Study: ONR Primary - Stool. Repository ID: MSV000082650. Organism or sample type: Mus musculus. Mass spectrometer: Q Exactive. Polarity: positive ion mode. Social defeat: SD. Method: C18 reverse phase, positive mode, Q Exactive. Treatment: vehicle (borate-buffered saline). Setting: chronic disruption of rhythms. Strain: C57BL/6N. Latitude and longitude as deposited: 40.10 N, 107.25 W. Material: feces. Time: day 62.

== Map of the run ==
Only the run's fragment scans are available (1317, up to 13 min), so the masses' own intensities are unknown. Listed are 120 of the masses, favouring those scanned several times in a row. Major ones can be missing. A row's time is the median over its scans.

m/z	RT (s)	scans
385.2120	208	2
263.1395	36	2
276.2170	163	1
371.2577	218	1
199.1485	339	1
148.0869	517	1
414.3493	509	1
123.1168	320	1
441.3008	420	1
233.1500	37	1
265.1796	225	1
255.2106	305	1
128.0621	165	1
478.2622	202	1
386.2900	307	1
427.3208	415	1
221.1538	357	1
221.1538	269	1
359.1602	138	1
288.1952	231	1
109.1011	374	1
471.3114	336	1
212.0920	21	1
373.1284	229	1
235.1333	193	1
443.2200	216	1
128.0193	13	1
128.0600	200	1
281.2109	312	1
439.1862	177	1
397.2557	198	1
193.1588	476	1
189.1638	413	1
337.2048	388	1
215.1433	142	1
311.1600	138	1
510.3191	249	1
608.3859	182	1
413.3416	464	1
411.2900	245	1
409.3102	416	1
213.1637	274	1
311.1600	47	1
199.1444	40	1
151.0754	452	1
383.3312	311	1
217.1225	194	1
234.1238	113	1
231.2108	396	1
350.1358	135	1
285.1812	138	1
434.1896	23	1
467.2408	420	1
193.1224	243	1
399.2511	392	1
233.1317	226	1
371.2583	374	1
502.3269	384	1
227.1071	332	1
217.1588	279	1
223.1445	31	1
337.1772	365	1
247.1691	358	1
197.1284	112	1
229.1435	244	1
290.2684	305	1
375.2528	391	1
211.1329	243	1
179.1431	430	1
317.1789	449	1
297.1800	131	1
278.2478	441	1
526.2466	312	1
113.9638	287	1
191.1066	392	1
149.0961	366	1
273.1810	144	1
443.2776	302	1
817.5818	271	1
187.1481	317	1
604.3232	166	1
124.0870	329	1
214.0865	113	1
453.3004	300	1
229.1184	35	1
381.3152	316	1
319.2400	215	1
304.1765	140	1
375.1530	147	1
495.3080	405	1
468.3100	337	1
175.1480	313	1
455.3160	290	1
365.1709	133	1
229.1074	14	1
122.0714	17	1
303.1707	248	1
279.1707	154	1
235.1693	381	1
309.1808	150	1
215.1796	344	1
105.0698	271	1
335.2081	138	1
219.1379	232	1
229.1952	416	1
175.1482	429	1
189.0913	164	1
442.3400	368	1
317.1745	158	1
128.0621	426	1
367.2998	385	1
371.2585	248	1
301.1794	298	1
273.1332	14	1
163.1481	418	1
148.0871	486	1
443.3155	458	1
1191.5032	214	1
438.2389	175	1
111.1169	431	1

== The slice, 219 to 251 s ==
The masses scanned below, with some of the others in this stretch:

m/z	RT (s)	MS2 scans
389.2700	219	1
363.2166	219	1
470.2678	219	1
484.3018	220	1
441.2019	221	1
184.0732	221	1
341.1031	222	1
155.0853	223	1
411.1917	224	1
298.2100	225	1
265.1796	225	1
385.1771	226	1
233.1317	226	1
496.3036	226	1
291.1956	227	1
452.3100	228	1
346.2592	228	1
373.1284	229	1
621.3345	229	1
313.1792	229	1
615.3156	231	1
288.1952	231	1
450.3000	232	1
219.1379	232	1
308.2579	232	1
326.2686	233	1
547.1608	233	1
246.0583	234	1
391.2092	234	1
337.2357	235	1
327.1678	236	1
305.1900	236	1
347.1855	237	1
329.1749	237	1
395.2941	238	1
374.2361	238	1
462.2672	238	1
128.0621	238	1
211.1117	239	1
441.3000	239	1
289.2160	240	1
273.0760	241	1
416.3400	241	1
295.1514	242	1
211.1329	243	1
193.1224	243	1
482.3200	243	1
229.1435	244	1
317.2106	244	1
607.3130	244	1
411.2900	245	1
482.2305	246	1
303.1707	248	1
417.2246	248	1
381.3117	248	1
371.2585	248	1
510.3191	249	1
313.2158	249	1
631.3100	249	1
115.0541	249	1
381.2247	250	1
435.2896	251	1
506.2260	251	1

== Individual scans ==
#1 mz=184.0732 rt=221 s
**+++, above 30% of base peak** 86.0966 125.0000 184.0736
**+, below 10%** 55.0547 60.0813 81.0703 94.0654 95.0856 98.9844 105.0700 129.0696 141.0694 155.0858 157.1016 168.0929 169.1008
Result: Tentatively Phosphocholine, C[N+](C)(C)CCOP(=O)([O-])O (C5H15NO4P, [M]+). Confidence 0.60.
Peak assignments:
  184.0736 C5H15NO4P+ precursor
  125.0000 C2H6O4P+ loss of C3H9N
  86.0966 C5H12N+ loss of H3PO4
  60.0813 C3H10N+
Chance of each structure for C5H14NO4P [M]+:
  Phosphocholine, C[N+](C)(C)CCOP(=O)([O-])O (0.60)
  something else (0.40)

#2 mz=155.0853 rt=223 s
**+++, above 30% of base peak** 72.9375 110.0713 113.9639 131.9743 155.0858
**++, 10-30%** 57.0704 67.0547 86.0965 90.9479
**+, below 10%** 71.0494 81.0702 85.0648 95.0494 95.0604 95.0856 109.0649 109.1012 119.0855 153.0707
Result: Small ions: 153.0707 C12H9+, 67.0547 C5H7+. Formula: undetermined. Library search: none.

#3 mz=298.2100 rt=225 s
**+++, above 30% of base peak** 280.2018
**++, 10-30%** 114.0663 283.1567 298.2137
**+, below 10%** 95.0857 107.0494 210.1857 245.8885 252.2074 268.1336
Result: Small ions: 95.0857 C7H11+. Formula: undetermined. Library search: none.

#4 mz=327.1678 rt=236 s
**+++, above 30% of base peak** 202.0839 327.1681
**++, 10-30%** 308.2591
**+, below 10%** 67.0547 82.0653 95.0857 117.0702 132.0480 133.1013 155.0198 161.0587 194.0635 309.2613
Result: Ion C17H24N2NaO3+, likely [M+Na]+ of C17H24N2O3; structure open. This scan alone may not settle the call. Confidence 0.80.
Peak assignments:
  327.1681 C17H24N2NaO3+ precursor
  202.0839 C10H13NNaO2+
  133.1013 C10H13+
  95.0857 C7H11+
  82.0653 C5H8N+

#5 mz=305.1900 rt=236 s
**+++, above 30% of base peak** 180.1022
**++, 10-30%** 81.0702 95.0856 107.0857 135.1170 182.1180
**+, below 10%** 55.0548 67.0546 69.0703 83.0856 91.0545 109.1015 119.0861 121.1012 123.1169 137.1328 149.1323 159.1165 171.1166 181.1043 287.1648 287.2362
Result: Small ions: 171.1166 C13H15+, 159.1165 C12H15+, 137.1328 C10H17+, 135.1170 C10H15+, 123.1169 C9H15+, 121.1012 C9H13+, 119.0861 C9H11+, 109.1015 C8H13+, 107.0857 C8H11+, 95.0856 C7H11+, 91.0545 C7H7+, 83.0856 C6H11+, 81.0702 C6H9+, 69.0703 C5H9+, 67.0546 C5H7+, 55.0548 C4H7+. Formula: undetermined. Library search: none.

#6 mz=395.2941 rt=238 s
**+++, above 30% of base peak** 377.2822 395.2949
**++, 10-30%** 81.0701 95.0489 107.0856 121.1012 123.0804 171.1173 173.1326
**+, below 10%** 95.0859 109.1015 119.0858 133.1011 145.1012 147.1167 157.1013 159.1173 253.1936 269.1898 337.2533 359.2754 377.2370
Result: The ion is C27H39O2+. Confidence 1.00.
Peak assignments:
  395.2949 C27H39O2+ precursor
  359.2754 C27H35+ loss of 2 H2O
  337.2533 C24H33O+ loss of C3H6O
  269.1898 C19H25O+
  173.1326 C13H17+
  171.1173 C13H15+
  159.1173 C12H15+
  157.1013 C12H13+
  147.1167 C11H15+
  145.1012 C11H13+
  133.1011 C10H13+
  123.0804 C8H11O+
  121.1012 C9H13+
  119.0858 C9H11+
  109.1015 C8H13+
  107.0856 C8H11+
  95.0859 C7H11+
  95.0489 C6H7O+
  81.0701 C6H9+
Chance of each structure:
  Calcipotriol, C=C1C(=CC=C2CCCC3(C)C2CCC3C(C)C=CC(O)C2CC2)CC(O)CC1O as [M+H-H2O]+ (0.11)
  CC(=O)C=CC(C)=CC(C)C1CCC2C(=CC=C3CC(O)CC(O)C3)CCCC21C as [M+H-H2O]+ (0.07)
  C=C1CCC(O)CC1=CC=C1CCCC2(C)C(C(C)CC#CC(C)(C)O)=CCC12 as [M+H]+ (0.04)
  23S,25-dihydroxy-24-oxocholecalciferol, C=C1CCC(O)CC1=CC=C1CCCC2(C)C1CCC2C(C)CC(O)C(=O)C(C)(C)O as [M+H-2H2O]+ (0.03)
  something else (0.75)

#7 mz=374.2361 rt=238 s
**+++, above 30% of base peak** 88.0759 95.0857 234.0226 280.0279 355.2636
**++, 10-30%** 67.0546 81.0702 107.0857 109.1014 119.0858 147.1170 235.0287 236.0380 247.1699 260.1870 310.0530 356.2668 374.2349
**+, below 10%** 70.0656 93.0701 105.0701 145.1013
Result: Small ions: 147.1170 C11H15+, 145.1013 C11H13+, 119.0858 C9H11+, 109.1014 C8H13+, 107.0857 C8H11+, 105.0701 C8H9+, 95.0857 C7H11+, 93.0701 C7H9+, 88.0759 C4H10NO+, 81.0702 C6H9+, 70.0656 C4H8N+, 67.0546 C5H7+. Formula: undetermined. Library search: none.

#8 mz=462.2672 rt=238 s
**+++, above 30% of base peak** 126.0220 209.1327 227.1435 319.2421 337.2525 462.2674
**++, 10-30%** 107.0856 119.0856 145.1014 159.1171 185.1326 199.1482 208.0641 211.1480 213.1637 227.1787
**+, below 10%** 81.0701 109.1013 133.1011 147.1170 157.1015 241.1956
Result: Best ion formula, uncertain: C26H40NO4S+. Confidence 0.64.
Peak assignments:
  462.2674 C26H40NO4S+ precursor
  337.2525 C24H33O+
  319.2421 C24H31+
  241.1956 C18H25+
  227.1787 C17H23+
  227.1435 C16H19O+
  213.1637 C16H21+
  211.1480 C16H19+
  209.1327 C16H17+
  208.0641 C7H14NO4S+
  199.1482 C15H19+
  185.1326 C14H17+
  159.1171 C12H15+
  157.1015 C12H13+
  147.1170 C11H15+
  145.1014 C11H13+
  133.1011 C10H13+
  126.0220 C2H8NO3S+
  119.0856 C9H11+
  109.1013 C8H13+
  107.0856 C8H11+
  81.0701 C6H9+

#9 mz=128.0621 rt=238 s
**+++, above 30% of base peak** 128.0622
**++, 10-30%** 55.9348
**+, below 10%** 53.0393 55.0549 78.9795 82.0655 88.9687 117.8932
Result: Reads as inorganic or metal-containing ion. This scan alone may not settle the call. Confidence 0.77.

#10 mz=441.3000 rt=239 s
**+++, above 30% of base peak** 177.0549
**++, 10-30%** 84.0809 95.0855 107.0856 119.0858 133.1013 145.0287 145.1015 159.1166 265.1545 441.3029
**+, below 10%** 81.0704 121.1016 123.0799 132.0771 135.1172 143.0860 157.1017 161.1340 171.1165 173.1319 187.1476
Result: Small ions: 173.1319 C13H17+, 171.1165 C13H15+, 159.1166 C12H15+, 157.1017 C12H13+, 145.1015 C11H13+, 143.0860 C11H11+, 135.1172 C10H15+, 133.1013 C10H13+, 121.1016 C9H13+, 119.0858 C9H11+, 107.0856 C8H11+, 95.0855 C7H11+, 84.0809 C5H10N+, 81.0704 C6H9+. Formula: undetermined. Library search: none.

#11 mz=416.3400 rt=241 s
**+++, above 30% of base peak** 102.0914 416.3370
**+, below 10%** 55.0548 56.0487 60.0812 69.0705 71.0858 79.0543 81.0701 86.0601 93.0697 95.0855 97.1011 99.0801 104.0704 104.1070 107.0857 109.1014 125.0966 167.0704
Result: Small ions: 125.0966 C8H13O+, 109.1014 C8H13+, 107.0857 C8H11+, 104.1070 C5H14NO+, 104.0704 C4H10NO2+, 102.0914 C5H12NO+, 97.1011 C7H13+, 95.0855 C7H11+, 93.0697 C7H9+, 86.0601 C4H8NO+, 81.0701 C6H9+, 79.0543 C6H7+, 71.0858 C5H11+, 69.0705 C5H9+, 60.0812 C3H10N+, 55.0548 C4H7+. Possible markers: 104.1070 (choline). Formula: undetermined. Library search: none.

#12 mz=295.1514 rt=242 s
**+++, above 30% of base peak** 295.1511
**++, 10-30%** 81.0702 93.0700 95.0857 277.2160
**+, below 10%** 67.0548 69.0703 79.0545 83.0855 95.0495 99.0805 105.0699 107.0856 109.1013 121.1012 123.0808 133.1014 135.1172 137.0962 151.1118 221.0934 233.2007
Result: Small ions: 151.1118 C10H15O+, 137.0962 C9H13O+, 135.1172 C10H15+, 133.1014 C10H13+, 123.0808 C8H11O+, 121.1012 C9H13+, 109.1013 C8H13+, 107.0856 C8H11+, 105.0699 C8H9+, 99.0805 C6H11O+, 95.0857 C7H11+, 95.0495 C6H7O+, 93.0700 C7H9+, 83.0855 C6H11+, 81.0702 C6H9+, 79.0545 C6H7+, 69.0703 C5H9+, 67.0548 C5H7+. Formula: undetermined. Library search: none.

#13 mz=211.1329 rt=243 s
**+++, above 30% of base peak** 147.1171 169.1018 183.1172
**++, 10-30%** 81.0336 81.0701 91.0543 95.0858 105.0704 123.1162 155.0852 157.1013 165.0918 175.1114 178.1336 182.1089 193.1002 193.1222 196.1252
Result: The ion is C12H19O3+.

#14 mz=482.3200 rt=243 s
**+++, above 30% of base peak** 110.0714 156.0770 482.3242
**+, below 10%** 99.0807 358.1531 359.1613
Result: Best ion formula, uncertain: C25H44N3O6+. This scan alone may not settle the call. Confidence 0.63.
Peak assignments:
  482.3242 C25H44N3O6+ precursor
  156.0770 C6H10N3O2+
  110.0714 C5H8N3+

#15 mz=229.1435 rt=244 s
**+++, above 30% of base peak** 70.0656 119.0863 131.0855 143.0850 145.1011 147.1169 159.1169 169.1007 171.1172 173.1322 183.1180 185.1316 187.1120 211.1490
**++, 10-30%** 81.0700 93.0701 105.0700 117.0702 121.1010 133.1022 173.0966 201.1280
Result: Small ions: 121.1010 C9H13+, 93.0701 C7H9+, 81.0700 C6H9+, 70.0656 C4H8N+. Possible markers: 70.0656 (proline immonium). Formula: undetermined. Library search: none.

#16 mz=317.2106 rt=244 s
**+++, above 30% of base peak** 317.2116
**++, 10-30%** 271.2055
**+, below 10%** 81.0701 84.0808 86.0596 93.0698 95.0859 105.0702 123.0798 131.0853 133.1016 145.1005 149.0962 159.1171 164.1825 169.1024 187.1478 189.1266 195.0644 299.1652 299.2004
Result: Neutral losses: H2O to 299.2004, CH2O2 to 271.2055. Small ions: 159.1171 C12H15+, 149.0962 C10H13O+, 133.1016 C10H13+, 131.0853 C10H11+, 105.0702 C8H9+, 95.0859 C7H11+, 93.0698 C7H9+, 86.0596 C4H8NO+, 84.0808 C5H10N+, 81.0701 C6H9+. Possible markers: 84.0808 (lysine or pipecolate immonium). Formula: undetermined. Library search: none.

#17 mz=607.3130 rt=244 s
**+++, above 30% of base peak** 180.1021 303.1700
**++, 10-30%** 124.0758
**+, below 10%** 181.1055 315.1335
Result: Best ion formula, uncertain: C33H43N4O7+. Confidence 0.72.
Peak assignments:
  303.1700 C17H23N2O3+
  180.1021 C10H14NO2+
  124.0758 C7H10NO+

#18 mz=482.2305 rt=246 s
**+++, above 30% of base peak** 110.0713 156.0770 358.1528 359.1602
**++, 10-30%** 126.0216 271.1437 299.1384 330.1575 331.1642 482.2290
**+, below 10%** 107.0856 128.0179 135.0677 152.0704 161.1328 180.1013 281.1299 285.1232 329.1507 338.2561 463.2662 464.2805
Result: Best ion formula, uncertain: C26H32N3O6+. This scan alone may not settle the call. Confidence 0.68.
Peak assignments:
  482.2290 C26H32N3O6+ precursor
  359.1602 C19H23N2O5+
  358.1528 C19H22N2O5+•
  331.1642 C18H23N2O4+
  330.1575 C18H22N2O4+•
  329.1507 C18H21N2O4+
  299.1384 C17H19N2O3+
  285.1232 C16H17N2O3+
  281.1299 C17H17N2O2+
  271.1437 C16H19N2O2+
  180.1013 C10H14NO2+
  161.1328 C12H17+
  156.0770 C6H10N3O2+
  152.0704 C8H10NO2+
  110.0713 C5H8N3+
  107.0856 C8H11+

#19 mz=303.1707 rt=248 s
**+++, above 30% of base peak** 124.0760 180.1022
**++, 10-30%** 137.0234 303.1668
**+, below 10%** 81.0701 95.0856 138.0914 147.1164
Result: Best ion formula, uncertain: C17H23N2O3+. Confidence 0.53.
Peak assignments:
  180.1022 C10H14NO2+
  137.0234 C7H5O3+
  124.0760 C7H10NO+
  95.0856 C7H11+
  81.0701 C6H9+

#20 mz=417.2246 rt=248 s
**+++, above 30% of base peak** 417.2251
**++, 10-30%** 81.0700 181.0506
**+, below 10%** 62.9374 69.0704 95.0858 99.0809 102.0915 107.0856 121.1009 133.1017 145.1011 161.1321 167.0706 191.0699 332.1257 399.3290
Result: Ion C22H34NaO6+, likely [M+Na]+ of C22H34O6; structure open. Confidence 0.70.
Peak assignments:
  417.2251 C22H34NaO6+ precursor
  191.0699 C11H11O3+
  181.0506 C9H9O4+
  167.0706 C9H11O3+
  161.1321 C12H17+
  145.1011 C11H13+
  133.1017 C10H13+
  121.1009 C9H13+
  107.0856 C8H11+
  99.0809 C6H11O+
  95.0858 C7H11+
  81.0700 C6H9+
  69.0704 C5H9+

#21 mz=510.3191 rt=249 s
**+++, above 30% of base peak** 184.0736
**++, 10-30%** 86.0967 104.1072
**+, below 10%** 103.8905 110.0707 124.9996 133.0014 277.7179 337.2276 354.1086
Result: Tentatively the lipid LPC 16:1;O (C24H48NO8P, [M+H]+). Confidence 0.92.
Peak assignments:
  184.0736 C5H15NO4P+
  124.9996 C2H6O4P+
  104.1072 C5H14NO+
  86.0967 C5H12N+

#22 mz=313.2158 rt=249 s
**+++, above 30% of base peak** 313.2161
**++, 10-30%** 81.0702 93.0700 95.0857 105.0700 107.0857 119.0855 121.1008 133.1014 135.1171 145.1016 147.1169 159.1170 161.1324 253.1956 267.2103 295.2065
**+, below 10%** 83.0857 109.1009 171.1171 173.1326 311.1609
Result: Neutral losses: H2O to 295.2065, CH2O2 to 267.2103, C2H4O2 to 253.1956. Small ions: 173.1326 C13H17+, 171.1171 C13H15+, 161.1324 C12H17+, 159.1170 C12H15+, 147.1169 C11H15+, 145.1016 C11H13+, 135.1171 C10H15+, 133.1014 C10H13+, 121.1008 C9H13+, 119.0855 C9H11+, 109.1009 C8H13+, 107.0857 C8H11+, 105.0700 C8H9+, 95.0857 C7H11+, 93.0700 C7H9+, 83.0857 C6H11+, 81.0702 C6H9+. Formula: undetermined. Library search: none.

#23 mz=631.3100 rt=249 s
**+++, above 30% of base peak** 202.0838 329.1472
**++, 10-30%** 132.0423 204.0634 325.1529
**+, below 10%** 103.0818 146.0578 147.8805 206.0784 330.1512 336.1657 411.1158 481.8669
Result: Best ion formula, uncertain: C33H44N4NaO7+. Confidence 0.51.
Peak assignments:
  325.1529 C17H22N2NaO3+
  204.0634 C9H11NNaO3+
  202.0838 C10H13NNaO2+
  146.0578 C7H9NNaO+
  132.0423 C6H7NNaO+
Chance of each structure for C33H44N4O7 [M+Na]+:
  CCC1=C(C)C(Cc2[nH]c(Cc3[nH]c(CC4NC(=O)C(C)=C4CCO)c(C)c3CCC(=O)O)c(CCC(=O)O)c2C)NC1=O (0.25)
  something else (0.75)

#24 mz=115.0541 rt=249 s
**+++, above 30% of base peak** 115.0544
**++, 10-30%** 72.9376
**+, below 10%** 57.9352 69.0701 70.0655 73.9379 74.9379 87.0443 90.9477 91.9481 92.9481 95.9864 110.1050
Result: Formula: undetermined. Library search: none.

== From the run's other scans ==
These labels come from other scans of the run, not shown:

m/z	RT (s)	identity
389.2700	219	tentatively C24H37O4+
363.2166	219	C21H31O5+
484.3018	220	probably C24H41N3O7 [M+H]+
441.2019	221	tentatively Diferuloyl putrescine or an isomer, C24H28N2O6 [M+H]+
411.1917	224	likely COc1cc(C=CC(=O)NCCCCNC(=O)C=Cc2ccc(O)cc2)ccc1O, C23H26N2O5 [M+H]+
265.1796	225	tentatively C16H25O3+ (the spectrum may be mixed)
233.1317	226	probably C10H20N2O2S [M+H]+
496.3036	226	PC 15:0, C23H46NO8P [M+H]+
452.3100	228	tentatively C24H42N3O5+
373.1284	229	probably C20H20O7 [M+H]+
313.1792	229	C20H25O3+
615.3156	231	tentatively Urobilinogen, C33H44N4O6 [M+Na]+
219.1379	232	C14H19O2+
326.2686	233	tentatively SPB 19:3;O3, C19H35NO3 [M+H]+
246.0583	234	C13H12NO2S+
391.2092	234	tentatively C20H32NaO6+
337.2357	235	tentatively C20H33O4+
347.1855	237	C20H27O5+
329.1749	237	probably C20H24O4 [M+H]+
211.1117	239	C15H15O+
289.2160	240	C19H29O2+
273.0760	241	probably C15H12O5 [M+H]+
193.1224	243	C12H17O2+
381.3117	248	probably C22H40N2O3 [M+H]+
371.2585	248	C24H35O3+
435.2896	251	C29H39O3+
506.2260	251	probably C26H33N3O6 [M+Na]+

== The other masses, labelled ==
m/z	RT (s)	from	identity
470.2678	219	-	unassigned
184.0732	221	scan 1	tentatively Phosphocholine, C5H15NO4P [M]+
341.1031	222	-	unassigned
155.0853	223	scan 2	unassigned
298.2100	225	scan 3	unassigned
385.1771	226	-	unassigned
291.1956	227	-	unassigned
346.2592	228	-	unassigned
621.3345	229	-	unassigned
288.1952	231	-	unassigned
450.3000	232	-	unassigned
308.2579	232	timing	probably [M+H-H2O]+ of the molecule that gives 326.2686 (tentatively SPB 19:3;O3)
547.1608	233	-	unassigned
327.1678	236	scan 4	probably C17H24N2O3 [M+Na]+
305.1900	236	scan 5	unassigned
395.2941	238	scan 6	C27H39O2+
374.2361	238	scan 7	unassigned
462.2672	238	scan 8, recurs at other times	tentatively C26H40NO4S+ (perhaps background, or a peak's tail)
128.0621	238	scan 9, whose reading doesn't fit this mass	unassigned
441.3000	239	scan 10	unassigned
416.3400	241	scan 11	unassigned
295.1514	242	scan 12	unassigned
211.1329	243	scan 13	probably C12H19O3+
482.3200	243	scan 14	tentatively C25H44N3O6+
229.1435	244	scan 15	unassigned
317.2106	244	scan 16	unassigned
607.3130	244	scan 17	tentatively C33H43N4O7+
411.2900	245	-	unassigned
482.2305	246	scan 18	tentatively C26H32N3O6+
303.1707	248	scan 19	tentatively C17H23N2O3+
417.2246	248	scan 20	probably C22H34O6 [M+Na]+
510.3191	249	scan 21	tentatively LPC 16:1;O, C24H48NO8P [M+H]+
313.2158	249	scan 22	unassigned
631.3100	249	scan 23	tentatively C33H44N4NaO7+
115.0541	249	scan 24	unassigned
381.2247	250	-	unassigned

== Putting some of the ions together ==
- At 233 s, 2 masses probably come from one molecule, tentatively SPB 19:3;O3 (C19H35NO3): 326.2686 [M+H]+ and 308.2579 [M+H-H2O]+.